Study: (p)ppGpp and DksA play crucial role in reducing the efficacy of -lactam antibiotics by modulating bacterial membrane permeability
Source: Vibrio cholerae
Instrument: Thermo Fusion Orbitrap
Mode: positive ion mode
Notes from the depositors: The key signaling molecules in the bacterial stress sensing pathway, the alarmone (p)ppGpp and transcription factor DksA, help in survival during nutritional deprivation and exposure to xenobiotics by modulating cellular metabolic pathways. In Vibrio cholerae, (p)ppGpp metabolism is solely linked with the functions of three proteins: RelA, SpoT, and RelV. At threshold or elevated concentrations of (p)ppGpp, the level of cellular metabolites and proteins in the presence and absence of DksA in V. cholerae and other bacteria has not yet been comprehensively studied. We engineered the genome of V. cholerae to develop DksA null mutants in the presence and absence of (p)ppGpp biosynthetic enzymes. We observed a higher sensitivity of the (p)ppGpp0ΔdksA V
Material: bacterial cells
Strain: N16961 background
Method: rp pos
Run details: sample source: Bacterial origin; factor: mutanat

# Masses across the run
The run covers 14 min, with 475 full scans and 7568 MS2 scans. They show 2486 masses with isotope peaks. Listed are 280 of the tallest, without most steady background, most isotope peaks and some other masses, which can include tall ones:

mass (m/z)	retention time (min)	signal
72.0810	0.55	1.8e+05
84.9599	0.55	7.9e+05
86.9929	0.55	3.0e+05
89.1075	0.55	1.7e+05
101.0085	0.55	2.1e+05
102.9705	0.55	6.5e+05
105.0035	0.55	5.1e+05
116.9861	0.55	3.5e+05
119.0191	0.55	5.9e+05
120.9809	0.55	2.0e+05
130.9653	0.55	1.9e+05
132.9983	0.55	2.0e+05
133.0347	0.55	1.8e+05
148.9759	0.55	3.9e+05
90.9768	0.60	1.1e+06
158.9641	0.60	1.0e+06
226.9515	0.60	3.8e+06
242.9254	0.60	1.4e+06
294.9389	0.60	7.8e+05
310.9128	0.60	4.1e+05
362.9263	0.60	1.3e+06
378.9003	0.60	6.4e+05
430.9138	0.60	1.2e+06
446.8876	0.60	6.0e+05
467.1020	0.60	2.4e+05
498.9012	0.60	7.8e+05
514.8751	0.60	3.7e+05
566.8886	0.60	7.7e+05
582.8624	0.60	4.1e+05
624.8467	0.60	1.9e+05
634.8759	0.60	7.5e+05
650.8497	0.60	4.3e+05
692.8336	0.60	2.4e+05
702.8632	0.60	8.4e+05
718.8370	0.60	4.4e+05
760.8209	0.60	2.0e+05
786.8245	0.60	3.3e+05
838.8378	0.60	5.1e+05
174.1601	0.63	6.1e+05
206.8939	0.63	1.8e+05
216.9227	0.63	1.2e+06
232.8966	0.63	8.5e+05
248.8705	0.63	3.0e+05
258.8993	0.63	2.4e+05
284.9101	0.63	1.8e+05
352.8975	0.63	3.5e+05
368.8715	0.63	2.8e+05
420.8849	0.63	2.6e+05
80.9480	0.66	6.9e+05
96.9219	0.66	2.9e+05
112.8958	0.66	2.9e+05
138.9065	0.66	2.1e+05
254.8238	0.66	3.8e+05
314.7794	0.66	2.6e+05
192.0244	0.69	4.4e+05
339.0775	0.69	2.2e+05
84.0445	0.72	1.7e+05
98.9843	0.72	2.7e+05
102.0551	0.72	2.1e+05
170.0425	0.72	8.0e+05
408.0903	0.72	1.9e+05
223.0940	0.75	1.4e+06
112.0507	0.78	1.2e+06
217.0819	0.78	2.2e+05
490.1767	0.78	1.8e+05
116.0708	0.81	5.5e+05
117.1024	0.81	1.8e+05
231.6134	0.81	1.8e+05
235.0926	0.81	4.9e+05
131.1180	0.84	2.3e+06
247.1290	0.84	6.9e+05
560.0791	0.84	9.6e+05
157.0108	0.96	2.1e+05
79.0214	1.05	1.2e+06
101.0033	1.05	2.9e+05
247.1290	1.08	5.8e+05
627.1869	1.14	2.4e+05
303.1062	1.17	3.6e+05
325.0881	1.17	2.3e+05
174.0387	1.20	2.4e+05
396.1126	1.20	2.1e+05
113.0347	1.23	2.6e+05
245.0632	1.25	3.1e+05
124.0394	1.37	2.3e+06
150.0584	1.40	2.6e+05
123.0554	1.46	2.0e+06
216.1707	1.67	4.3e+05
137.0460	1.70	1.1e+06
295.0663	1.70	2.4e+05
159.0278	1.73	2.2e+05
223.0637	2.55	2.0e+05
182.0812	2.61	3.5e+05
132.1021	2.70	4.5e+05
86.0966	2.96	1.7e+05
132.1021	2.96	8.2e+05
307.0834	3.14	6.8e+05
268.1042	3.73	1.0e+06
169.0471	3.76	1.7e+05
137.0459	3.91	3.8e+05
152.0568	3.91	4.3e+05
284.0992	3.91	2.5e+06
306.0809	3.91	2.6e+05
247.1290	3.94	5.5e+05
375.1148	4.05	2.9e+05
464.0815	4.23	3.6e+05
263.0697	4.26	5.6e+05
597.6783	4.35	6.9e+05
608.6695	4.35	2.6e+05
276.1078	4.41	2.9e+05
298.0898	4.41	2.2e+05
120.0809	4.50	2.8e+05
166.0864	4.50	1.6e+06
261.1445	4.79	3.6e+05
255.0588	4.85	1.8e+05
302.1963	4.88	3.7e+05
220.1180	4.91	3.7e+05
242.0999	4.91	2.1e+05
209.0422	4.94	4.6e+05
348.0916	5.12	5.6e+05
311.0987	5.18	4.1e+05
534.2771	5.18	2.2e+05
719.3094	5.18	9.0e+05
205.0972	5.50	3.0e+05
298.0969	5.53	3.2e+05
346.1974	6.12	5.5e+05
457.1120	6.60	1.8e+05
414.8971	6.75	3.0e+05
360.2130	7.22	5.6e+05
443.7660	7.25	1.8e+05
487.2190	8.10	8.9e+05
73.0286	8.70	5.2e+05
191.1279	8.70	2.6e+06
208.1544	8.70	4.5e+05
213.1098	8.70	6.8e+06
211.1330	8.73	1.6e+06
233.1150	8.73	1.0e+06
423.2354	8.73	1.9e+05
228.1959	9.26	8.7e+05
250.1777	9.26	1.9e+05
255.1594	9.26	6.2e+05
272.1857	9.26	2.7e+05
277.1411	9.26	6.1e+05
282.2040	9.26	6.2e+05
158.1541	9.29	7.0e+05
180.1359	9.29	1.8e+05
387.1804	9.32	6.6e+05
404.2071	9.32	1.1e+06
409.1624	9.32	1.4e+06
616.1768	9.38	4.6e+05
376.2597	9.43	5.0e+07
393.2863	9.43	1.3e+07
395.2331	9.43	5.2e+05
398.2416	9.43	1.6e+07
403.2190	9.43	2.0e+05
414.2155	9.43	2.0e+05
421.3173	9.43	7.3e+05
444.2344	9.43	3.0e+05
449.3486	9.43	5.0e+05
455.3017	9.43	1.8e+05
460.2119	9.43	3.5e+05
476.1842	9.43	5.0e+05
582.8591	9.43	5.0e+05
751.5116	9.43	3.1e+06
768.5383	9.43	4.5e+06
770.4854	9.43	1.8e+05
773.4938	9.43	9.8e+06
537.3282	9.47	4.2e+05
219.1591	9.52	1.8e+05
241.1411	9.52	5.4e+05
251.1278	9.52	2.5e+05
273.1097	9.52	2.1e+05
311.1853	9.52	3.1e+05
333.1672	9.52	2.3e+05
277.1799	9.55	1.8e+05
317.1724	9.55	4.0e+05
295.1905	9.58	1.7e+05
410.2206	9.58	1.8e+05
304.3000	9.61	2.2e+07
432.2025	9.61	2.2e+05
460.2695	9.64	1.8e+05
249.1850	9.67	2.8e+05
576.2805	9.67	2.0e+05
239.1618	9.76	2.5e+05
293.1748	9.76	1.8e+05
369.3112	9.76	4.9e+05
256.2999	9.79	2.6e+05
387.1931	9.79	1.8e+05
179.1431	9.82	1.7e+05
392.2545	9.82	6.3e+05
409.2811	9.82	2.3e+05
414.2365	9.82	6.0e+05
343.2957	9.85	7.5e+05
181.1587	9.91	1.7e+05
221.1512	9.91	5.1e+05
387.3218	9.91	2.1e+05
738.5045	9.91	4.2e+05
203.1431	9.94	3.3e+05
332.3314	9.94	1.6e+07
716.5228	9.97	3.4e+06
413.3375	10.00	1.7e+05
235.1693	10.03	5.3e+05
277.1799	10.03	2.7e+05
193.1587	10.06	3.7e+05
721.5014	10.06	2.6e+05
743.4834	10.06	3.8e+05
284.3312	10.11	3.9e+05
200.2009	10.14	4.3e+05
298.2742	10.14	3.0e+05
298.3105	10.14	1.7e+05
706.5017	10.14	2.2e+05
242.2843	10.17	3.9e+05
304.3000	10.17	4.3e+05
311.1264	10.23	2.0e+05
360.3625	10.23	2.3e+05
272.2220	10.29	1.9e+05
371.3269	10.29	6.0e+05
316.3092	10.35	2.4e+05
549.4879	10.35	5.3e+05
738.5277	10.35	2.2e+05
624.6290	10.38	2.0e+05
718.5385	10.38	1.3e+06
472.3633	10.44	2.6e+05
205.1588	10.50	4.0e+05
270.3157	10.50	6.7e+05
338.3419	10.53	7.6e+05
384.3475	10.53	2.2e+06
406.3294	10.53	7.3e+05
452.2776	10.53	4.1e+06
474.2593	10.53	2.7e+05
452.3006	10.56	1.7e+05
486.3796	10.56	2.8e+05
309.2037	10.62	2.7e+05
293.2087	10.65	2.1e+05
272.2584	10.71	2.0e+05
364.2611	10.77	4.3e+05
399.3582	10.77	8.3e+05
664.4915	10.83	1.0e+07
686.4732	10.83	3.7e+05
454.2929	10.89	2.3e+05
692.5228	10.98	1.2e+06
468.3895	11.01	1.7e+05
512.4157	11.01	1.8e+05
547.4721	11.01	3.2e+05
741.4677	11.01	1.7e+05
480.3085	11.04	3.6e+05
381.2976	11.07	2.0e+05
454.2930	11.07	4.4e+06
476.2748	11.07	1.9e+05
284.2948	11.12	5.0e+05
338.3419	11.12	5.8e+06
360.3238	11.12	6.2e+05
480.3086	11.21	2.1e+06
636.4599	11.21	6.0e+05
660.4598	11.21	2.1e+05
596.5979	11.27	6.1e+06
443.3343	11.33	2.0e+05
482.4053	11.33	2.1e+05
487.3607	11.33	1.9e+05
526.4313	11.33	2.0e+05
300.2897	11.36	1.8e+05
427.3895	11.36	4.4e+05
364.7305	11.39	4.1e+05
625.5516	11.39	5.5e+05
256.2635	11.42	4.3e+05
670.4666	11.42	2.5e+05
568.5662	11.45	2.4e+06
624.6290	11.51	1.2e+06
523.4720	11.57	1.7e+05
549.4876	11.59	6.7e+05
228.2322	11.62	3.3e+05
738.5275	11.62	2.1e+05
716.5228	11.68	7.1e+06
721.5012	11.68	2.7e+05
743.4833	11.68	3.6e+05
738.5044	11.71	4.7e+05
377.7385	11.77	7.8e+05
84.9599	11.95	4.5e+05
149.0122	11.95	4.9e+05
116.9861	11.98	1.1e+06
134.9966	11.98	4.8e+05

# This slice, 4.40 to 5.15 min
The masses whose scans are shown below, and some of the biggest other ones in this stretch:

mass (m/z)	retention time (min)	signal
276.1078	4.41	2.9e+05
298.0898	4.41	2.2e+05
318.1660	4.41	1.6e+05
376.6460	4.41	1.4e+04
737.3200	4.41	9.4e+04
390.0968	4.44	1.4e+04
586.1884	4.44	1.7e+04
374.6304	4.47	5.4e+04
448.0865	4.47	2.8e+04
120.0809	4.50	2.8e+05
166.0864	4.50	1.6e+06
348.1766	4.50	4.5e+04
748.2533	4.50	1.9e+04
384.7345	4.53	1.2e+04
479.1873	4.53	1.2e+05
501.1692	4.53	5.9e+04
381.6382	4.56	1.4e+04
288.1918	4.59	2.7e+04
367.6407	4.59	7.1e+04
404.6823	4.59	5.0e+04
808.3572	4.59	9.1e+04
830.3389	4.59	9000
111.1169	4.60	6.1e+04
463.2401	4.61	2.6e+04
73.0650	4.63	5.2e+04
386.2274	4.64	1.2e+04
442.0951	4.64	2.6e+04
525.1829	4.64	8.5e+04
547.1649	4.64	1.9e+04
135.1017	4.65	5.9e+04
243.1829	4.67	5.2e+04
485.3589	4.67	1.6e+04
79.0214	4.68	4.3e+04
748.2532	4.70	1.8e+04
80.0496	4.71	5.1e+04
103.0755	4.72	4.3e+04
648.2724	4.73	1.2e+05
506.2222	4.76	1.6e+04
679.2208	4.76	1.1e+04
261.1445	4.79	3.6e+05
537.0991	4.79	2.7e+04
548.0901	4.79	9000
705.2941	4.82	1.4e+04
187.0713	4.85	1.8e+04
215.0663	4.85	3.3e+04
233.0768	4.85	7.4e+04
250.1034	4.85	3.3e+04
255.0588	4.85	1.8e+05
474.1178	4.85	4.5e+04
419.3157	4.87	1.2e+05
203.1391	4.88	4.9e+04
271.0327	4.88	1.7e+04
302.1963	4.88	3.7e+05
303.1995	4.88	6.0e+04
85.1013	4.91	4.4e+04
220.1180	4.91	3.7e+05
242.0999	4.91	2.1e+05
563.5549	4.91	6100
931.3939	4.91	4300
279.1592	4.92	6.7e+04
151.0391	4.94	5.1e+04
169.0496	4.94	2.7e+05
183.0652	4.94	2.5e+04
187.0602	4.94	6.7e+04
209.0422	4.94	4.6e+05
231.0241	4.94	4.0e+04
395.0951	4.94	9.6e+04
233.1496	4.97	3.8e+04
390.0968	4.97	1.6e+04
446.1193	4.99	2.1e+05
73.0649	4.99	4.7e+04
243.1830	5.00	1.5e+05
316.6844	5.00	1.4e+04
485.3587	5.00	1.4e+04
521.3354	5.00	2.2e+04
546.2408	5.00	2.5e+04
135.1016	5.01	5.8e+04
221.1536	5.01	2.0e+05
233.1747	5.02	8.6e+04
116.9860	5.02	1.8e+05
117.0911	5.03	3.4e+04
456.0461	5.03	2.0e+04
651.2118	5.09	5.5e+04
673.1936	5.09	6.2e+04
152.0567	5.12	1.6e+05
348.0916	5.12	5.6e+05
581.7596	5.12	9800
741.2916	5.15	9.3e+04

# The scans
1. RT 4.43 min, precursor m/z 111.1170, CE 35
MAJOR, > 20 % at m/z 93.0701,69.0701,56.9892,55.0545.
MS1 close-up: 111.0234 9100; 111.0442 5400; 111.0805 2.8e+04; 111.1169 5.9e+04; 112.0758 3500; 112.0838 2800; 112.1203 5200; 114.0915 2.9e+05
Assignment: Composition C8H15+; not identified further. (p = 1.00).
Peak formulas, by exact mass: m/z 55.0545 C4H7+ loss of C4H8 | m/z 69.0701 C5H9+ loss of C3H6

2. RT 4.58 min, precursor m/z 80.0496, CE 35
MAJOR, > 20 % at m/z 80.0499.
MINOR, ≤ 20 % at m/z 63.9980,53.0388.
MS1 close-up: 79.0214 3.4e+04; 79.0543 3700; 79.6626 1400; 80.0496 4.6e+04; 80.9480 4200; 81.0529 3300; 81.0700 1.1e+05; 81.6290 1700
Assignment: Tentative composition C5H6N+. (p = 0.87).
Peak formulas, by exact mass: m/z 53.0388 C4H5+ loss of HCN | m/z 80.0499 precursor

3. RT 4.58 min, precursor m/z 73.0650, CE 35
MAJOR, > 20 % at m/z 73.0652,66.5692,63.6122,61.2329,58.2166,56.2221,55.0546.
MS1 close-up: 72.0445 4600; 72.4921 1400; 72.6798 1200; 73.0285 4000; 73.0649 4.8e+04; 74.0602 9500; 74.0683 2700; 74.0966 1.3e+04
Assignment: Composition C4H9O+; not identified further. A better scan would help confirm this.

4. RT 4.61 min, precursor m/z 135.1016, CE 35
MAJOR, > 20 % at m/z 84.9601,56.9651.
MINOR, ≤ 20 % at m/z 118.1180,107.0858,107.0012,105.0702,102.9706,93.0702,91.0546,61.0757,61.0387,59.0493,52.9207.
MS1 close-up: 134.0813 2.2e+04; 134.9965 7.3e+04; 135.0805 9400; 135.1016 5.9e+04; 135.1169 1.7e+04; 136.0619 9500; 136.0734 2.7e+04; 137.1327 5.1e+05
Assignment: Tentative composition C6H15O3+. Much of the strong signal is not assigned to this ion. The spectrum may be mixed.

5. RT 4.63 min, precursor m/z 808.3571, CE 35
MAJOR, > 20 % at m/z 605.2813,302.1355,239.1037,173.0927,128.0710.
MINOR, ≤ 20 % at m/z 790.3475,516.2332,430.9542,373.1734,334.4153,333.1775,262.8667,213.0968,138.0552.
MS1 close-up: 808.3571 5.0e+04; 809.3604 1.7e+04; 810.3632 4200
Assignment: [M+H]+ of C32H53N7O17; a weak lead is CC(=O)NC1C(O)OC(CO)C(O)C1OC(C)C(=O)NC(C)C(=O)NC(CCC(=O)NC(CCCC(N)C(=O)O)C(=O)NC(C)C(=O)NC(C)C(=O)O)C(=O)O or something close to it. (p = 0.59).
Peak formulas, by exact mass: m/z 128.0710 C6H10NO2+ | m/z 138.0552 C7H8NO2+ | m/z 173.0927 C7H13N2O3+ | m/z 239.1037 C11H15N2O4+ | m/z 302.1355 C12H20N3O6+ | m/z 333.1775 C13H25N4O6+ | m/z 516.2332 C21H34N5O10+ | m/z 605.2813 C24H41N6O12+ | m/z 790.3475 C32H52N7O16+ loss of H2O

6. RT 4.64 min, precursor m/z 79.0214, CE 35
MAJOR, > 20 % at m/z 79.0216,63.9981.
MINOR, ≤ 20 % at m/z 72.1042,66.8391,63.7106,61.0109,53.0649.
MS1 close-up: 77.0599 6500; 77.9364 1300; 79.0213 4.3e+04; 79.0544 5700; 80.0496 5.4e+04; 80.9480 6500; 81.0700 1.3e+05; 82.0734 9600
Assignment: Tentative composition C2H7OS+. (p = 0.78).
Peak formulas, by exact mass: m/z 61.0109 C2H5S+ loss of H2O | m/z 79.0216 precursor
Possible structures for C2H6OS [M+H]+ (probability): 0.07 Dimethyl sulfoxide, C[S+](C)[O-] | 0.04 2-Mercaptoethanol, OCCS | 0.89 not listed

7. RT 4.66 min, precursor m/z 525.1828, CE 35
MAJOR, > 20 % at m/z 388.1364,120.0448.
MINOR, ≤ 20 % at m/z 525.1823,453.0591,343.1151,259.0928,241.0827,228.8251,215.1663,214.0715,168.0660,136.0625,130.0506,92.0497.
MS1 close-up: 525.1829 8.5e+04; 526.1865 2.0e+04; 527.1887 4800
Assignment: Tentatively Nc1ccc(C(=O)NC(CCC(=O)NC(CCC(=O)NC(CCC(=O)O)C(=O)O)C(=O)O)C(=O)O)cc1 (C22H28N4O11, [M+H]+). (p = 0.69). Class: Carboxylic acids and derivatives.
Peak formulas, by exact mass: m/z 92.0497 C6H6N+ | m/z 120.0448 C7H6NO+ | m/z 168.0660 C8H10NO3+ | m/z 214.0715 C9H12NO5+ | m/z 241.0827 C10H13N2O5+ | m/z 259.0928 C10H15N2O6+ | m/z 343.1151 C14H19N2O8+ loss of C8H10N2O3 | m/z 388.1364 C15H22N3O9+ loss of C7H7NO2 | m/z 525.1823 precursor
Possible structures for C22H28N4O11 [M+H]+ (probability): 0.69 Nc1ccc(C(=O)NC(CCC(=O)NC(CCC(=O)NC(CCC(=O)O)C(=O)O)C(=O)O)C(=O)O)cc1 | 0.31 not listed

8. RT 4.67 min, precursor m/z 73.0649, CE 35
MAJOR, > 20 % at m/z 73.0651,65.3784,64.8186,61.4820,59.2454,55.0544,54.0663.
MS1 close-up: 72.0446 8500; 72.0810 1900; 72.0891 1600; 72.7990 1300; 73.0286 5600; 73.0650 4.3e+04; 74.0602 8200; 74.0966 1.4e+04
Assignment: C4H9O+; most likely C4H8O as [M+H]+. No structure assigned. Much of the strong signal is not assigned to this ion.

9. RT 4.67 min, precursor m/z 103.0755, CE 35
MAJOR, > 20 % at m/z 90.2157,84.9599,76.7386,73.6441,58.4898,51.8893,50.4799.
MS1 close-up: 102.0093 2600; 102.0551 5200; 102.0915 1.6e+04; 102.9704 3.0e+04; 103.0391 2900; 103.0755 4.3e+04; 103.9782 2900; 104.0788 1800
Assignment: Tentative composition C5H11O2+. A better scan would help confirm this. Much of the strong signal is not assigned to this ion.

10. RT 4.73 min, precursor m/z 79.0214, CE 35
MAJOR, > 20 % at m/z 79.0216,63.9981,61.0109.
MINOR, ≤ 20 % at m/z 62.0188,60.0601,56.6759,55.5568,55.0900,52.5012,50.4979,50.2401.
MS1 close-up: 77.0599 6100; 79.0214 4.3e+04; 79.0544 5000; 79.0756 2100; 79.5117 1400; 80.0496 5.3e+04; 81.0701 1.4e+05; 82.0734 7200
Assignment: [M+H]+ of C2H6OS: Dimethyl sulfoxide, C[S+](C)[O-]. (p = 0.90).
Peak formulas, by exact mass: m/z 61.0109 C2H5S+ loss of H2O | m/z 79.0216 precursor
Possible structures for C2H6OS [M+H]+ (probability): 0.90 Dimethyl sulfoxide, C[S+](C)[O-] | 0.10 not listed

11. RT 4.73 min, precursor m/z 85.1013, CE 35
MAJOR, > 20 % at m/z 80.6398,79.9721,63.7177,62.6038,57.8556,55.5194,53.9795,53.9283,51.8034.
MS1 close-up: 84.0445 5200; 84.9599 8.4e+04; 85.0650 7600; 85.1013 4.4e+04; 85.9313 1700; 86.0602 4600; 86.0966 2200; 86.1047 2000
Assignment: Tentative composition C6H13+. Much of the strong signal is not assigned to this ion. The spectrum may be mixed.

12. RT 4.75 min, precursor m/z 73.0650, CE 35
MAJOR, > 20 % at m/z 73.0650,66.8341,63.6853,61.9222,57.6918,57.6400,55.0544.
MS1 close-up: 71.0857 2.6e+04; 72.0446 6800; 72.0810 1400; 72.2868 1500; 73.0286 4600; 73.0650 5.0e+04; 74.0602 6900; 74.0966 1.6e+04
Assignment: C4H9O+; most likely C4H8O as [M+H]+. No structure assigned.

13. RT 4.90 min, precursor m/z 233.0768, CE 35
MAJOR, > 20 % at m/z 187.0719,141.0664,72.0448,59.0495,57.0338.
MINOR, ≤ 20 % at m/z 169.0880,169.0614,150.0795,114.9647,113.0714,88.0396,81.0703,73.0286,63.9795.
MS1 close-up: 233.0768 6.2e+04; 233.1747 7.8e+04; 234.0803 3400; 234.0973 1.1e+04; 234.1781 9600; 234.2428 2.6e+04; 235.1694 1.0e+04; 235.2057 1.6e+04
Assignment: Tentatively CC(NC(=O)C(=O)NC(C)C(=O)O)C(=O)O (C8H12N2O6, [M+H]+). (p = 0.64) The spectrum may be mixed.
Peak formulas, by exact mass: m/z 57.0338 C3H5O+ loss of C5H8N2O5 | m/z 59.0495 C3H7O+ loss of C5H6N2O5 | m/z 72.0448 C3H6NO+ loss of C5H7NO5 | m/z 73.0286 C3H5O2+ loss of C5H8N2O4 | m/z 81.0703 C6H9+ loss of C2H4N2O6 | m/z 88.0396 C3H6NO2+ loss of C5H7NO4 | m/z 113.0714 C5H9N2O+ loss of C3H4O5 | m/z 141.0664 C6H9N2O2+ loss of C2H4O4 | m/z 169.0614 C7H9N2O3+ loss of CH2O2 + H2O | m/z 187.0719 C7H11N2O4+ loss of CH2O2
Possible structures for C8H12N2O6 [M+H]+ (probability): 0.64 CC(NC(=O)C(=O)NC(C)C(=O)O)C(=O)O | 0.36 not listed

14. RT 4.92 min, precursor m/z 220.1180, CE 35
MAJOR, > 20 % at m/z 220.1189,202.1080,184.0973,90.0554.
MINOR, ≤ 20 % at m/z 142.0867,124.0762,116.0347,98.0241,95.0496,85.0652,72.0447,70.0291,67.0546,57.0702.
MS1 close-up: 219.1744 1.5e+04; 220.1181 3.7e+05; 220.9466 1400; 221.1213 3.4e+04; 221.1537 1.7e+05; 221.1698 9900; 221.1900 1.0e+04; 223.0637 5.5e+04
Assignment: Neutral formula C9H17NO5 ([M+H]+); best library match pantothenic acid, SMILES CC(C)(CO)C(O)C(=O)NCCC(=O)O. (Organic oxygen compounds > Organooxygen compounds).
Peak formulas, by exact mass: m/z 57.0702 C4H9+ loss of C5H9NO5 | m/z 67.0546 C5H7+ loss of C4H11NO5 | m/z 70.0291 C3H4NO+ loss of C6H14O4 | m/z 72.0447 C3H6NO+ loss of C6H12O4 | m/z 85.0652 C5H9O+ loss of C4H9NO4 | m/z 90.0554 C3H8NO2+ loss of C6H10O3 | m/z 95.0496 C6H7O+ | m/z 98.0241 C4H4NO2+ | m/z 116.0347 C4H6NO3+ from *C(=O)NCCC(=O)O | m/z 124.0762 C7H10NO+ | m/z 142.0867 C7H12NO2+ loss of C2H6O3 | m/z 184.0973 C9H14NO3+ loss of 2 H2O | m/z 202.1080 C9H16NO4+ loss of H2O | m/z 220.1189 precursor

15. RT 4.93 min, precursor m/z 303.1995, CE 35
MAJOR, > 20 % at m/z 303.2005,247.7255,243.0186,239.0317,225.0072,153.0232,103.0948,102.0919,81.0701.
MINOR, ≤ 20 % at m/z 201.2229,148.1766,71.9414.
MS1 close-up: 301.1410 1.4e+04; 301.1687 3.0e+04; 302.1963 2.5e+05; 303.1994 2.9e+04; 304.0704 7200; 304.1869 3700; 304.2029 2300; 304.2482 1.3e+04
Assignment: Composition C15H28NO5+; not identified further. What was isolated is the M+1 isotope of that ion.

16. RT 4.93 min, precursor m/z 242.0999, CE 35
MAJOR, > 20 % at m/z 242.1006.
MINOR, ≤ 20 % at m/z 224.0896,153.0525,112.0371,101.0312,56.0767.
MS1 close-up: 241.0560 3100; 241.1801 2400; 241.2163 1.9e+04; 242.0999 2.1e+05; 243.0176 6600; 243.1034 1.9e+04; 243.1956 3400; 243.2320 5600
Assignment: Elutes with scan 14, and the two masses fit one molecule, C9H17NO5, as [M+H]+ there and [M+Na]+ here. Tentatively pantothenic acid, CC(C)(CO)C(O)C(=O)NCCC(=O)O (C9H17NO5, [M+Na]+). (p = 0.63). Class: Organooxygen compounds.
Peak formulas, by exact mass: m/z 112.0371 C3H7NNaO2+ loss of C6H10O3 | m/z 153.0525 C6H10NaO3+ loss of C3H7NO2 | m/z 224.0896 C9H15NNaO4+ loss of H2O | m/z 242.1006 precursor
Possible structures for C9H17NO5 [M+Na]+ (probability): 0.63 pantothenic acid, CC(C)(CO)C(O)C(=O)NCCC(=O)O | 0.37 not listed

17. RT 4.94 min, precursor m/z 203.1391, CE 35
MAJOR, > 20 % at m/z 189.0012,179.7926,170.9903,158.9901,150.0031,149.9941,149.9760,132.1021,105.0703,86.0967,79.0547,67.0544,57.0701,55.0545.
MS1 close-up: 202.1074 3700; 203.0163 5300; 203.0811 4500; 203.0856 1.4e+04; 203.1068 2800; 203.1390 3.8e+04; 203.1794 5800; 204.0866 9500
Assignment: Tentative composition C9H19N2O3+. The spectrum may be mixed.

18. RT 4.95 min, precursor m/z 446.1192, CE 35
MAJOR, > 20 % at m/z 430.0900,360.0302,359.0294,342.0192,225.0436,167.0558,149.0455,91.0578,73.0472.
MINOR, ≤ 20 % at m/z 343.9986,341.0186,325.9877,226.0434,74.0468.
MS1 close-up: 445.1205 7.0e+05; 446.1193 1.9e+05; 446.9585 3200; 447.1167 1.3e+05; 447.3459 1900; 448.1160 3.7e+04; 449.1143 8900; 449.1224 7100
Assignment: Likely siloxane background ion. (p = 0.95)

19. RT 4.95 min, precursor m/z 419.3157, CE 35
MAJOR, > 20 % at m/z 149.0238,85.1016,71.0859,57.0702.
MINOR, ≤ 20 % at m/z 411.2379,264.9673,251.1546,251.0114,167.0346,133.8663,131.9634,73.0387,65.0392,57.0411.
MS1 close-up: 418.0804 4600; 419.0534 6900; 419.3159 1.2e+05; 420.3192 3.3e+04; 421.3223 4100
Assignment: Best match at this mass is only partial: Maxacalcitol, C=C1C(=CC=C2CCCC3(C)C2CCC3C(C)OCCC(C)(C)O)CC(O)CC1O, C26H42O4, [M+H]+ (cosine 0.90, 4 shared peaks). Ranked ion formulas (unconfirmed): C26H43O4+ 0.90. If right, neutral C26H42O4, [M+H]+. If C26H43O4+: fragment formulas: 167.0346 C8H7O4+, 149.0238 C8H5O3+, 85.1016 C6H13+, 71.0859 C5H11+, 57.0702 C4H9+.

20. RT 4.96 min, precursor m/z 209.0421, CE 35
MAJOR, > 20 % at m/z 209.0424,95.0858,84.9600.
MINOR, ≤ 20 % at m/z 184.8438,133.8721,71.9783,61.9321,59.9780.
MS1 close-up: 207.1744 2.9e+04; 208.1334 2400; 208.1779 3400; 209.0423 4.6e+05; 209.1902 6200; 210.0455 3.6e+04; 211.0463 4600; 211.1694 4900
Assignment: Composition C8H10NaO5+; not identified further. This ion alone may not settle the call. Much of the strong signal is not assigned to this ion.

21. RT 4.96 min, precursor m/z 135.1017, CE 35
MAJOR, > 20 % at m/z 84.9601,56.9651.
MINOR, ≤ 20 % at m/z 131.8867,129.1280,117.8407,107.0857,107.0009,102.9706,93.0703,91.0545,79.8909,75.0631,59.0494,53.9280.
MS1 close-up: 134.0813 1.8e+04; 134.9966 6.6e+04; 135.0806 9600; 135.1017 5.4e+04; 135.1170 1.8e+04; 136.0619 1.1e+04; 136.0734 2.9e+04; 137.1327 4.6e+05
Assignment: Tentative composition C6H15O3+. Much of the strong signal is not assigned to this ion. The spectrum may be mixed.

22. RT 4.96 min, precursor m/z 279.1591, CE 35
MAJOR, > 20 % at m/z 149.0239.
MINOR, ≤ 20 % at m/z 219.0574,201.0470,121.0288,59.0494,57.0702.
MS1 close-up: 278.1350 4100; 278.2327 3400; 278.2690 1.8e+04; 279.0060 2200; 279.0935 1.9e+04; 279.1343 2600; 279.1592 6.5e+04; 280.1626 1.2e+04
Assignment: [M+H]+ of C16H22O4; probably Dibutyl phthalate, CCCCOC(=O)c1ccccc1C(=O)OCCCC or a near isomer. (p = 0.82). Class: Benzene and substituted derivatives.
Peak formulas, by exact mass: m/z 57.0702 C4H9+ | m/z 149.0239 C8H5O3+ loss of C8H18O

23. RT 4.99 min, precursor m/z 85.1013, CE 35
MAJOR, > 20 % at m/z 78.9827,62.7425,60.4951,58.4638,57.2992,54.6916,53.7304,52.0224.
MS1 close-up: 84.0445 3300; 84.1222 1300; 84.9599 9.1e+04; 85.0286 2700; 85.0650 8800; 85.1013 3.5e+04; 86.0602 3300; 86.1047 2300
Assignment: Composition C6H13+; not identified further. May be an in-source fragment. Much of the strong signal is not assigned to this ion. The spectrum may be mixed.

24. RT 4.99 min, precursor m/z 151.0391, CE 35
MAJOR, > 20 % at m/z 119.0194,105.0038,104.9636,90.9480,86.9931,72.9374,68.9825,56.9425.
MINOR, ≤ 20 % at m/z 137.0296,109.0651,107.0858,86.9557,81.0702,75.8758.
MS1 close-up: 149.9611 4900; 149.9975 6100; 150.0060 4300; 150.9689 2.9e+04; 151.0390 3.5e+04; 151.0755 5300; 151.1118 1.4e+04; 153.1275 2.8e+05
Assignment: Composition C8H7O3+; not identified further. This ion alone may not settle the call. Much of the strong signal is not assigned to this ion. The spectrum may be mixed.

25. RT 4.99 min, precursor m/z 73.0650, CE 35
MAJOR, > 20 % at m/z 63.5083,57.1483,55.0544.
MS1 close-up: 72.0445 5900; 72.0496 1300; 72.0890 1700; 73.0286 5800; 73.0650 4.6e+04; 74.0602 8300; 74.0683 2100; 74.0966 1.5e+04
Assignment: Composition C4H9O+; not identified further. A better scan would help confirm this. Much of the strong signal is not assigned to this ion.

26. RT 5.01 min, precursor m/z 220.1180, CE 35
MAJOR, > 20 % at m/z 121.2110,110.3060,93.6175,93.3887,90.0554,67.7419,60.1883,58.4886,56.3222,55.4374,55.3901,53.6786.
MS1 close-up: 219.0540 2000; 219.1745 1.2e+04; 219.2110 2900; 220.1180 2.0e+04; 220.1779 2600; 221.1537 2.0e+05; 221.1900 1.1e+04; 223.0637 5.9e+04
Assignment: Composition C9H18NO5+; not identified further. A better scan would help confirm this. Much of the strong signal is not assigned to this ion.

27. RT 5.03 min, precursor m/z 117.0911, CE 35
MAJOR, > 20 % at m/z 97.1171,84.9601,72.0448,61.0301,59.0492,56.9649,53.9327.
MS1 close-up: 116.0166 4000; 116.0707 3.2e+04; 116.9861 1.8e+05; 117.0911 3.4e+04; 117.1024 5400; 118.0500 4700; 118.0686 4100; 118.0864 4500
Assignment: C6H13O2+; most likely C6H12O2 as [M+H]+. No structure assigned. Much of the strong signal is not assigned to this ion. The spectrum may be mixed.

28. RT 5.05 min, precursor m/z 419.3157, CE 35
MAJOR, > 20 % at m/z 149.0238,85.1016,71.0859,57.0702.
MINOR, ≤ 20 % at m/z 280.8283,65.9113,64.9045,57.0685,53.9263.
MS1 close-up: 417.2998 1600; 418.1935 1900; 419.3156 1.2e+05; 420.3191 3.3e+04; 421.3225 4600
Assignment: C26H43O4+ fits the precursor's mass; [M+H]+ of C26H42O4. Structure not assigned.
Peak formulas, by exact mass: m/z 57.0702 C4H9+ | m/z 71.0859 C5H11+ | m/z 85.1016 C6H13+ | m/z 149.0238 C8H5O3+

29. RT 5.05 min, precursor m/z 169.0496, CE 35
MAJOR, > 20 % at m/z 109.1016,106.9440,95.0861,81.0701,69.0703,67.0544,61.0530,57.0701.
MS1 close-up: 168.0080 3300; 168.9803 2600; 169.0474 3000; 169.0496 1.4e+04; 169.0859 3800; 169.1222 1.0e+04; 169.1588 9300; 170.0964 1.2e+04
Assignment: Composition C8H9O4+; not identified further. (p = 0.98).
Peak formulas, by exact mass: m/z 67.0544 C5H7+ loss of C3H2O4 | m/z 69.0703 C5H9+ loss of C3O4 | m/z 81.0701 C6H9+ loss of C2O4
Possible structures for C8H8O4 [M+H]+ (probability): 0.10 Methyl 2,5-dihydroxybenzoate, COC(=O)c1cc(O)ccc1O | 0.90 not listed

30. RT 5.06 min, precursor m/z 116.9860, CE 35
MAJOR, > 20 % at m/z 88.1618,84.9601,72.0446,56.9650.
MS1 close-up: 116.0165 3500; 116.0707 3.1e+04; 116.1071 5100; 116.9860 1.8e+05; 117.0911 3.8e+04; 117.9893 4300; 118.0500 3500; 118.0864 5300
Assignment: Likely inorganic or metal-containing ion. (p = 0.80)

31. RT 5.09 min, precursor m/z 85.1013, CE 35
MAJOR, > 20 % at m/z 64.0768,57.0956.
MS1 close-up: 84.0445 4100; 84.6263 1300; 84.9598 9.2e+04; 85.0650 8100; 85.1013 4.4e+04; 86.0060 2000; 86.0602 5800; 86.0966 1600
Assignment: Composition C6H13+; not identified further. May be an in-source fragment. Much of the strong signal is not assigned to this ion. The spectrum may be mixed.

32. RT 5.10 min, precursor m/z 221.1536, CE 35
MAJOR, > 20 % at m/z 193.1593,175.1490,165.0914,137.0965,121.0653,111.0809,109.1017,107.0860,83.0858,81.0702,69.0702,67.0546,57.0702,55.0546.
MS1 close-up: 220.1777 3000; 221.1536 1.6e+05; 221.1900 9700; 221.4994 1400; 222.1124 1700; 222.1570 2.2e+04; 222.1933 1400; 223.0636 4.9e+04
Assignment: Composition C14H21O2+; not identified further. (p = 1.00).
Peak formulas, by exact mass: m/z 55.0546 C4H7+ loss of C10H14O2 | m/z 57.0702 C4H9+ loss of C10H12O2 | m/z 67.0546 C5H7+ loss of C9H14O2 | m/z 69.0702 C5H9+ loss of C9H12O2 | m/z 81.0702 C6H9+ loss of C8H12O2 | m/z 83.0858 C6H11+ loss of C8H10O2 | m/z 107.0860 C8H11+ loss of C6H10O2 | m/z 109.1017 C8H13+ loss of C6H8O2 | m/z 111.0809 C7H11O+ loss of C7H10O | m/z 121.0653 C8H9O+ loss of C6H12O | m/z 137.0965 C9H13O+ loss of C5H8O | m/z 165.0914 C10H13O2+ loss of C4H8 | m/z 175.1490 C13H19+ loss of CH2O2 | m/z 193.1593 C13H21O+ loss of CO

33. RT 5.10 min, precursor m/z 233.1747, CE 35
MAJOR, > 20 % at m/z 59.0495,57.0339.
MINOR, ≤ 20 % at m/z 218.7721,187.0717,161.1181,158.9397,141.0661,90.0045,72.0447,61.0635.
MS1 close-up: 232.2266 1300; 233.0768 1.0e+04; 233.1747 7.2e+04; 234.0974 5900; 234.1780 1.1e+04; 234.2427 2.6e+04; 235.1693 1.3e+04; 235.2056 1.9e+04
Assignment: Composition C12H25O4+; not identified further. (p = 0.92).
Peak formulas, by exact mass: m/z 57.0339 C3H5O+ loss of C9H20O3 | m/z 59.0495 C3H7O+ loss of C9H18O3 | m/z 161.1181 C8H17O3+ loss of C4H8O

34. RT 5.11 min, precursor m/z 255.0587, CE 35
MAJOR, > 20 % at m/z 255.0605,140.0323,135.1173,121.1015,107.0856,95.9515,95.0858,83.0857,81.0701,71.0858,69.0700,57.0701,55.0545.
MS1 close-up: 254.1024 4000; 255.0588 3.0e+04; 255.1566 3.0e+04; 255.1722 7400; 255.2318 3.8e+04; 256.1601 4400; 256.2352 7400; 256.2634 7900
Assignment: This mass peaks at the same time as that of scan 13, and the two masses fit one molecule, C8H12N2O6, as [M+H]+ there and [M+Na]+ here. The ion is then C8H12N2NaO6+.
Peak formulas, by exact mass: m/z 55.0545 C4H7+ | m/z 57.0701 C4H9+ loss of C4H3N2NaO6 | m/z 69.0700 C5H9+ loss of C3H3N2NaO6 | m/z 71.0858 C5H11+ loss of C3HN2NaO6 | m/z 81.0701 C6H9+ loss of C2H3N2NaO6 | m/z 83.0857 C6H11+ loss of C2HN2NaO6 | m/z 95.0858 C7H11+ loss of CHN2NaO6 | m/z 140.0323 C4H7NNaO3+ loss of C4H5NO3 | m/z 255.0605 precursor

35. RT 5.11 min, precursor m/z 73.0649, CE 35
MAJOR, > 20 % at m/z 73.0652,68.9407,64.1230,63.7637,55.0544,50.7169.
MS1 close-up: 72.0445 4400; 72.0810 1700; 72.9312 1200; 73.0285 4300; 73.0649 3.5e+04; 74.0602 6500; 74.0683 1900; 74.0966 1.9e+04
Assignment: Composition C4H9O+; not identified further. Much of the strong signal is not assigned to this ion.

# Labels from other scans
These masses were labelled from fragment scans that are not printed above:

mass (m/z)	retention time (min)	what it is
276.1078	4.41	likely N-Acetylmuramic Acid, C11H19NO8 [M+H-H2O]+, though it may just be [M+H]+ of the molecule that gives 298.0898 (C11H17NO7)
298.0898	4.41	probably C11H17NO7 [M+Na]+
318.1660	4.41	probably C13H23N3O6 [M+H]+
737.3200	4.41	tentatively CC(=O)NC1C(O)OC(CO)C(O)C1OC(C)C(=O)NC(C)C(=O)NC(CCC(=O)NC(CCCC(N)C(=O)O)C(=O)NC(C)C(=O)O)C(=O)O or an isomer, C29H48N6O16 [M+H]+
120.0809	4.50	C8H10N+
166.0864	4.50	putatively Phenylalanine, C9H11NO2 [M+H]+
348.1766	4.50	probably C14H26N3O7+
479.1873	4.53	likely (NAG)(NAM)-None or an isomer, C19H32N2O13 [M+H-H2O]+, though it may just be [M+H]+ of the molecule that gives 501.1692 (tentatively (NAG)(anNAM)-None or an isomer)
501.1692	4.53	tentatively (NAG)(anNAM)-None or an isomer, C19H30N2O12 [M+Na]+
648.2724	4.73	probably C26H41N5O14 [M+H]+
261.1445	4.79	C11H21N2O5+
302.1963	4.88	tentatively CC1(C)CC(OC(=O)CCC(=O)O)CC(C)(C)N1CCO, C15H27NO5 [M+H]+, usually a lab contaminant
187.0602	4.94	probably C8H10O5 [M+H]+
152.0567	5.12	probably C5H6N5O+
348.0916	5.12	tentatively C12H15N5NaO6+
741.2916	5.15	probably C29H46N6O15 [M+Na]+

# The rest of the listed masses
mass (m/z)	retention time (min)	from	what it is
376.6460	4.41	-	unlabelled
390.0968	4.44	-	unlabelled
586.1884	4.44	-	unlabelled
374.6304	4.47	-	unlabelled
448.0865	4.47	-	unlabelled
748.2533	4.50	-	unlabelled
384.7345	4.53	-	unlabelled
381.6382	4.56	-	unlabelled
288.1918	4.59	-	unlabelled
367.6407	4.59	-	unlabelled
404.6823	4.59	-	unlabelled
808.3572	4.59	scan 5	tentatively CC(=O)NC1C(O)OC(CO)C(O)C1OC(C)C(=O)NC(C)C(=O)NC(CCC(=O)NC(CCCC(N)C(=O)O)C(=O)NC(C)C(=O)NC(C)C(=O)O)C(=O)O or an isomer, C32H53N7O17 [M+H]+
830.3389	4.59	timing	probably [M+Na]+ of the molecule that gives 808.3572 (C32H53N7O17)
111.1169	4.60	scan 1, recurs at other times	C8H15+ (perhaps background, or a peak's tail)
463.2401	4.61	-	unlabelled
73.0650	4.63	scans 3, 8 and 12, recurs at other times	probably C4H8O [M+H]+ (the spectrum may be mixed) (perhaps background, or a peak's tail)
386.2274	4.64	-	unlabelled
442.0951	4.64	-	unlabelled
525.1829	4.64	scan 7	tentatively Nc1ccc(C(=O)NC(CCC(=O)NC(CCC(=O)NC(CCC(=O)O)C(=O)O)C(=O)O)C(=O)O)cc1, C22H28N4O11 [M+H]+
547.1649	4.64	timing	probably [M+Na]+ of the molecule that gives 525.1829 (C22H28N4O11)
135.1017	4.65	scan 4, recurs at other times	tentatively C6H15O3+ (the spectrum may be mixed) (perhaps background, or a peak's tail)
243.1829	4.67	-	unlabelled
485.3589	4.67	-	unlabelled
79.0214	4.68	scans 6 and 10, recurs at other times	Dimethyl sulfoxide, C2H6OS [M+H]+, usually a lab contaminant (perhaps background, or a peak's tail)
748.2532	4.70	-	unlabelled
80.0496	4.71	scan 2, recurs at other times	tentatively C5H6N+ (perhaps background, or a peak's tail)
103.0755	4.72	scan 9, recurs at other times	tentatively C5H11O2+ (the spectrum may be mixed) (perhaps background, or a peak's tail)
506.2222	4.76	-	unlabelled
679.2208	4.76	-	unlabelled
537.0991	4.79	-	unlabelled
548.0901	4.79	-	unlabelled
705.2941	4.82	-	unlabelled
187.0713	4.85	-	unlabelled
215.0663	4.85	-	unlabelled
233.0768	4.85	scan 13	tentatively CC(NC(=O)C(=O)NC(C)C(=O)O)C(=O)O, C8H12N2O6 [M+H]+ (the spectrum may be mixed)
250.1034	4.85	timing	probably [M+NH4]+ of the molecule that gives 233.0768 (tentatively CC(NC(=O)C(=O)NC(C)C(=O)O)C(=O)O)
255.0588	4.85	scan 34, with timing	probably [M+Na]+ of the molecule that gives 233.0768 (tentatively CC(NC(=O)C(=O)NC(C)C(=O)O)C(=O)O)
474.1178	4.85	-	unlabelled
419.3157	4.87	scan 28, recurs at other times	probably C26H42O4 [M+H]+ (perhaps background, or a peak's tail)
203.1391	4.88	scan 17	tentatively C9H19N2O3+ (the spectrum may be mixed)
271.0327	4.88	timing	probably [M+K]+ of the molecule that gives 233.0768 (tentatively CC(NC(=O)C(=O)NC(C)C(=O)O)C(=O)O)
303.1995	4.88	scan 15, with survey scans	probably an isotope peak of 302.1963
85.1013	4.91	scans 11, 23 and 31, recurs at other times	tentatively C6H13+ (the spectrum may be mixed) (perhaps background, or a peak's tail)
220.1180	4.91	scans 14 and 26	putatively pantothenic acid, C9H17NO5 [M+H]+
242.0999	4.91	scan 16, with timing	probably [M+Na]+ of the molecule that gives 220.1180 (putatively pantothenic acid)
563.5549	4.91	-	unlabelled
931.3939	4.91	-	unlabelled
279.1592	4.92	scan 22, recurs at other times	likely Dibutyl phthalate or an isomer, C16H22O4 [M+H]+, usually a lab contaminant (perhaps background, or a peak's tail)
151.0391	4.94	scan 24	probably C8H7O3+ (the spectrum may be mixed)
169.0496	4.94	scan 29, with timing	probably [M+H-H2O]+ of the molecule that gives 187.0602 (C8H10O5)
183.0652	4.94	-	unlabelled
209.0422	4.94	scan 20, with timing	probably [M+Na]+ of the molecule that gives 187.0602 (C8H10O5)
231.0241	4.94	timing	probably [M+2Na-H]+ of the molecule that gives 187.0602 (C8H10O5)
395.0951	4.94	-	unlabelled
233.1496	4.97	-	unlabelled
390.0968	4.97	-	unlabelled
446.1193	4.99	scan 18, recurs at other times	probably a siloxane background ion (perhaps background, or a peak's tail)
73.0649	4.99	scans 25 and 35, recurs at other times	probably C4H9O+ (the spectrum may be mixed) (perhaps background, or a peak's tail)
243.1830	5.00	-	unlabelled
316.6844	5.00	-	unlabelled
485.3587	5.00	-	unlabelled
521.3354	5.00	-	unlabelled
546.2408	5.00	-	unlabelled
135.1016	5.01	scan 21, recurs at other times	tentatively C6H15O3+ (the spectrum may be mixed) (perhaps background, or a peak's tail)
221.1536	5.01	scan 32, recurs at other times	C14H21O2+ (perhaps background, or a peak's tail)
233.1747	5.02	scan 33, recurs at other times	C12H25O4+ (perhaps background, or a peak's tail)
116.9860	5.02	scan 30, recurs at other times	probably an inorganic or metal-containing ion (perhaps background, or a peak's tail)
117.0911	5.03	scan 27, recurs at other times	probably C6H12O2 [M+H]+ (the spectrum may be mixed) (perhaps background, or a peak's tail)
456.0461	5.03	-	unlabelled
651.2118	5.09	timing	probably [2M+H]+ of the molecule that gives 348.0916 (tentatively C12H15N5O6)
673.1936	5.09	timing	probably [2M+Na]+ of the molecule that gives 348.0916 (tentatively C12H15N5O6)
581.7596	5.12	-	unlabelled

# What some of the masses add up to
- At 4.59 min, 2 masses probably come from one molecule, tentatively CC(=O)NC1C(O)OC(CO)C(O)C1OC(C)C(=O)NC(C)C(=O)NC(CCC(=O)NC(CCCC(N)C(=O)O)C(=O)NC(C)C(=O)NC(C)C(=O)O)C(=O)O or an isomer (C32H53N7O17): 808.3572 [M+H]+ and 830.3389 [M+Na]+.
- At 4.64 min, 2 masses probably come from one molecule, tentatively Nc1ccc(C(=O)NC(CCC(=O)NC(CCC(=O)NC(CCC(=O)O)C(=O)O)C(=O)O)C(=O)O)cc1 (C22H28N4O11): 525.1829 [M+H]+ and 547.1649 [M+Na]+.
- At 4.85 min, 4 masses probably come from one molecule, tentatively CC(NC(=O)C(=O)NC(C)C(=O)O)C(=O)O (C8H12N2O6): 233.0768 [M+H]+, 255.0588 [M+Na]+, 250.1034 [M+NH4]+ and 271.0327 [M+K]+.
- At 4.91 min, 2 masses probably come from one molecule, putatively pantothenic acid (C9H17NO5): 220.1180 [M+H]+ and 242.0999 [M+Na]+.
- At 4.94 min, 4 masses probably come from one molecule, C8H10O5: 187.0602 [M+H]+, 209.0422 [M+Na]+, 169.0496 [M+H-H2O]+ and 231.0241 [M+2Na-H]+.
- At 5.12 min, 3 masses probably come from one molecule, C12H15N5O6: 348.0916 [M+Na]+, 651.2118 [2M+H]+ and 673.1936 [2M+Na]+.